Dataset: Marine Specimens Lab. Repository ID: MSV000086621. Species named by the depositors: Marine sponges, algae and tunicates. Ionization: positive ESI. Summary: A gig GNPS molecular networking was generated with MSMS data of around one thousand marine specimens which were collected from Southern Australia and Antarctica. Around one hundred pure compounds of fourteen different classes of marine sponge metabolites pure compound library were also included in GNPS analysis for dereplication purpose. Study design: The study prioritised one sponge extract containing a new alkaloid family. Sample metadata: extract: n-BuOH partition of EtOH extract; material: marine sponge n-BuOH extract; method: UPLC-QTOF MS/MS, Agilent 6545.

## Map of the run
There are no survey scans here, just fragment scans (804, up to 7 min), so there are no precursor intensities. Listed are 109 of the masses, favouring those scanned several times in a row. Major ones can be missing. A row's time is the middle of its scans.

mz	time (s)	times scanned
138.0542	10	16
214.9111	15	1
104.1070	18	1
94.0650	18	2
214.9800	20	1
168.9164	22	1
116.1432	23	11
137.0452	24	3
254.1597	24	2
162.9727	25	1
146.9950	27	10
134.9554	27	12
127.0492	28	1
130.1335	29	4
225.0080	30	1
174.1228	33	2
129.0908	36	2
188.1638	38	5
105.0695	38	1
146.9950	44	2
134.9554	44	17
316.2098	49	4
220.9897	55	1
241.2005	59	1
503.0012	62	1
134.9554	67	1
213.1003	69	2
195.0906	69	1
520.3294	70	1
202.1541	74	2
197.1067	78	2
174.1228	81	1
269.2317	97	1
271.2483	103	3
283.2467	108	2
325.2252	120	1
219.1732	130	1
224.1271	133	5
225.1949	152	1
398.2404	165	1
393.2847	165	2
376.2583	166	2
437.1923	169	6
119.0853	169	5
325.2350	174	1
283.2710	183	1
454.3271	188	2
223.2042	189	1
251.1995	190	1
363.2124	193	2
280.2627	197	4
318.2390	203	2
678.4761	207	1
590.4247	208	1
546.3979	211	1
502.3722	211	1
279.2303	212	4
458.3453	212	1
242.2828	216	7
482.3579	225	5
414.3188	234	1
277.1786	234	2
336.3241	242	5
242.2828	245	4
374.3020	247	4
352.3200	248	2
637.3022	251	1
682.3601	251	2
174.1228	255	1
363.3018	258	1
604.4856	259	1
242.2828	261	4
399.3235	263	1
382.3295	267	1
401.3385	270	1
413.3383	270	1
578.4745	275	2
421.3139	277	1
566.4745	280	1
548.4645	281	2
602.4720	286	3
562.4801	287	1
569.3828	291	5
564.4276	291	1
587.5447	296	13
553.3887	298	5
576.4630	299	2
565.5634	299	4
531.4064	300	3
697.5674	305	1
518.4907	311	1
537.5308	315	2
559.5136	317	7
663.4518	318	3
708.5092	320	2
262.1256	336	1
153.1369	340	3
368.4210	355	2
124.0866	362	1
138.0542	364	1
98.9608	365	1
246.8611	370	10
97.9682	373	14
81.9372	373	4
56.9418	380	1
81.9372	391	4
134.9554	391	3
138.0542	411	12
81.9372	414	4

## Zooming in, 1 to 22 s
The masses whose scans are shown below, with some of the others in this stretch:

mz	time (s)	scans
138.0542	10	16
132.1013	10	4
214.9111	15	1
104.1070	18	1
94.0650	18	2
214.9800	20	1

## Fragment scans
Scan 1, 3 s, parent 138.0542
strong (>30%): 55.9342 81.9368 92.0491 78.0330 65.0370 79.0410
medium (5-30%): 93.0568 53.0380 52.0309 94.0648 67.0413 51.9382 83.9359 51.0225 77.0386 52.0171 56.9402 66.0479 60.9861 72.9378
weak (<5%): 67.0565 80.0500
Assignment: The ion is C7H8NO2+.

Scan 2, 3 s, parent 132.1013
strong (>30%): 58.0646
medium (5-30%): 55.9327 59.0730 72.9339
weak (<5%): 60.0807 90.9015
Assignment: Ion C6H14NO2+, likely [M+H]+ of C6H13NO2; structure open. (p = 0.73).
Peak assignments:
m/z 60.0807 C3H10N+ (C3H4O2 lost)
m/z 58.0646 C3H8N+ (C3H6O2 lost)

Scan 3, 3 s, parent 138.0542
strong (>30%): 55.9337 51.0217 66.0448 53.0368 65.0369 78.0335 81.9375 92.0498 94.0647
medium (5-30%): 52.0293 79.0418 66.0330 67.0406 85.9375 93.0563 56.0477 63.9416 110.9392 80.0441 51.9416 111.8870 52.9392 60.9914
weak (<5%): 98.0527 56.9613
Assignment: The ion is C7H8NO2+. Some main peaks are unassigned, so the spectrum may be mixed.

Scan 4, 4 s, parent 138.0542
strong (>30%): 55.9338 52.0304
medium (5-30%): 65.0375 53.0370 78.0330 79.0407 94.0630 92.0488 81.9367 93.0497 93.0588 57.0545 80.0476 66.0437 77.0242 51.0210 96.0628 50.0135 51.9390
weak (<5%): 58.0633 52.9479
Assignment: The ion is C7H8NO2+. A better scan would help confirm this.

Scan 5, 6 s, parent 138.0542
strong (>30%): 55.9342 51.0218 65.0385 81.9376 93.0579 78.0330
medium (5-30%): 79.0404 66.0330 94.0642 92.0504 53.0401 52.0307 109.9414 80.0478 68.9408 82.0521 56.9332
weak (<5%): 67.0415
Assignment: The ion is C7H8NO2+. (p = 1.00).
Peak assignments:
m/z 94.0642 C6H8N+ (CO2 lost)
m/z 92.0504 C6H6N+ (CH2O2 lost)
m/z 78.0330 C5H4N+ (C2H4O2 lost)
m/z 66.0330 C4H4N+ (C3H4O2 lost)
m/z 65.0385 C5H5+ (C2H3NO2 lost)
m/z 51.0218 C4H3+ (C3H5NO2 lost)

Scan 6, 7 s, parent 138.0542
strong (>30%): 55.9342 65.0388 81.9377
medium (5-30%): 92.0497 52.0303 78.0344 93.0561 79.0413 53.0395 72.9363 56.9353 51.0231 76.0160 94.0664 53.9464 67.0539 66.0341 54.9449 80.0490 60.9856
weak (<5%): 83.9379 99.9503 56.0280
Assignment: The ion is C7H8NO2+. (p = 1.00). Likely class: Pyridines and derivatives.
Peak assignments:
m/z 94.0664 C6H8N+ (CO2 lost)
m/z 92.0497 C6H6N+ (CH2O2 lost)
m/z 80.0490 C5H6N+ (C2H2O2 lost)
m/z 78.0344 C5H4N+ (C2H4O2 lost)
m/z 67.0539 C5H7+ (C2HNO2 lost)
m/z 66.0341 C4H4N+ (C3H4O2 lost)
m/z 65.0388 C5H5+ (C2H3NO2 lost)
m/z 53.0395 C4H5+ (C3H3NO2 lost)
m/z 51.0231 C4H3+ (C3H5NO2 lost)

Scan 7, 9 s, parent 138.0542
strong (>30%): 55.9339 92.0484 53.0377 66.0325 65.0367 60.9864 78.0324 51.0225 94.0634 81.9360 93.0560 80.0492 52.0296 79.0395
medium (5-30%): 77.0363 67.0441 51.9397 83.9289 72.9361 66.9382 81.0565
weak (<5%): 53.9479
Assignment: The ion is C7H8NO2+. (p = 0.98). Likely class: Pyridines and derivatives. A better scan would help confirm this.
Peak assignments:
m/z 92.0484 C6H6N+ (CH2O2 lost)
m/z 80.0492 C5H6N+ (C2H2O2 lost)
m/z 78.0324 C5H4N+ (C2H4O2 lost)
m/z 66.0325 C4H4N+ (C3H4O2 lost)
m/z 53.0377 C4H5+ (C3H3NO2 lost)
m/z 51.0225 C4H3+ (C3H5NO2 lost)

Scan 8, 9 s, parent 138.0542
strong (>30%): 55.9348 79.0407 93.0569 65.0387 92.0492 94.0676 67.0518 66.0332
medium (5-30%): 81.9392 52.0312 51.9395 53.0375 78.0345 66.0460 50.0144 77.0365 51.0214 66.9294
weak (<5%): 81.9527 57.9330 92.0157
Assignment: The ion is C7H8NO2+. (p = 1.00). Likely class: Pyridines and derivatives.
Peak assignments:
m/z 92.0492 C6H6N+ (CH2O2 lost)
m/z 78.0345 C5H4N+ (C2H4O2 lost)
m/z 66.0332 C4H4N+ (C3H4O2 lost)
m/z 65.0387 C5H5+ (C2H3NO2 lost)
m/z 53.0375 C4H5+ (C3H3NO2 lost)
m/z 51.0214 C4H3+ (C3H5NO2 lost)

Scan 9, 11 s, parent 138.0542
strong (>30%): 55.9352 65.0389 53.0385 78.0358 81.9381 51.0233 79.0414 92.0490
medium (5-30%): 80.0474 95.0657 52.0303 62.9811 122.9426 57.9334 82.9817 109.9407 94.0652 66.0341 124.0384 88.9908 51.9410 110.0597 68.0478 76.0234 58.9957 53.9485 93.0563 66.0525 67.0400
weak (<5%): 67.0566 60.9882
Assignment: The ion is C7H8NO2+. Some main peaks are unassigned, so the spectrum may be mixed.

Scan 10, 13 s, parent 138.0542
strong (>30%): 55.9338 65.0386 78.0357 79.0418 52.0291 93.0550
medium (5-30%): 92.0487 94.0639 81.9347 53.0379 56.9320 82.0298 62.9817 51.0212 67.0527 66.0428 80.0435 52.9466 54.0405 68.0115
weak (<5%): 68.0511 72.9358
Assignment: The ion is C7H8NO2+. Some main peaks are unassigned, so the spectrum may be mixed.

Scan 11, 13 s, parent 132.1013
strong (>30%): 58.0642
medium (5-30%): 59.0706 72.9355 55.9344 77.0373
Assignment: Ion C6H14NO2+, likely [M+H]+ of C6H13NO2; structure open. (p = 0.72). Likely class: Carboxylic acids and derivatives.
Peak assignments:
m/z 58.0642 C3H8N+ (C3H6O2 lost)

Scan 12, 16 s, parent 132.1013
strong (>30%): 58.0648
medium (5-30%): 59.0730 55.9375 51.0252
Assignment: Ion C6H14NO2+, likely [M+H]+ of C6H13NO2; structure open. (p = 0.71).
Peak assignments:
m/z 58.0648 C3H8N+ (C3H6O2 lost)
Chance of each structure:
Alanine betaine, CC(C(=O)[O-])[N+](C)(C)C as [M+H]+ 15%
(2-methoxy-2-oxoethyl)-trimethylazanium, COC(=O)C[N+](C)(C)C as [M]+ 6%
Beta-alanine betaine, C[N+](C)(C)CCC(=O)[O-] as [M+H]+ 5%
(3-hydroxy-2-oxopropyl)-trimethylazanium, C[N+](C)(C)CC(=O)CO as [M]+ 3%
none of these 71%

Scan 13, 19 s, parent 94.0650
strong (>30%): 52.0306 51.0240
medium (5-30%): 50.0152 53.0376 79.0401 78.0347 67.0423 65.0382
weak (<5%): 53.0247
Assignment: The ion is C6H8N+. (p = 1.00). Likely class: Pyridines and derivatives. May be an in-source fragment.
Peak assignments:
m/z 78.0347 C5H4N+ (CH4 lost)
m/z 65.0382 C5H5+ (CH3N lost)
m/z 53.0376 C4H5+ (C2H3N lost)
m/z 51.0240 C4H3+ (C2H5N lost)

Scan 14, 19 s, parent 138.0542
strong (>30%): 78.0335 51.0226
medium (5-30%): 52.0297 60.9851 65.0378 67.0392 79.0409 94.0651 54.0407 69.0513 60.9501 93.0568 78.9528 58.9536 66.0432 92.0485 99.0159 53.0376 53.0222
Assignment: The ion is C7H8NO2+. (p = 1.00). Likely class: Pyridines and derivatives.
Peak assignments:
m/z 94.0651 C6H8N+ (CO2 lost)
m/z 92.0485 C6H6N+ (CH2O2 lost)
m/z 78.0335 C5H4N+ (C2H4O2 lost)
m/z 65.0378 C5H5+ (C2H3NO2 lost)
m/z 53.0376 C4H5+ (C3H3NO2 lost)
m/z 51.0226 C4H3+ (C3H5NO2 lost)

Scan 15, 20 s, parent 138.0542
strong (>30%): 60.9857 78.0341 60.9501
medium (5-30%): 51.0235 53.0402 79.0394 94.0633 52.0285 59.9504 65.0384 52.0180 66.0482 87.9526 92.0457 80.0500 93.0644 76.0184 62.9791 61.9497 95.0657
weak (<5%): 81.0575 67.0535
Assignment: The ion is C7H8NO2+. A better scan would help confirm this. Some main peaks are unassigned, so the spectrum may be mixed.

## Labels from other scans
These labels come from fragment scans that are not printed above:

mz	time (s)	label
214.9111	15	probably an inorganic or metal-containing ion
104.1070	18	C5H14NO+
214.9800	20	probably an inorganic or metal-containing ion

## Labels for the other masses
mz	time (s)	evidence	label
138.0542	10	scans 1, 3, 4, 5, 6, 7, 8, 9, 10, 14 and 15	probably C7H8NO2+
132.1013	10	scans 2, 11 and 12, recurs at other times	probably C6H13NO2 [M+H]+ (perhaps background, or a peak's tail)
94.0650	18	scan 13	C6H8N+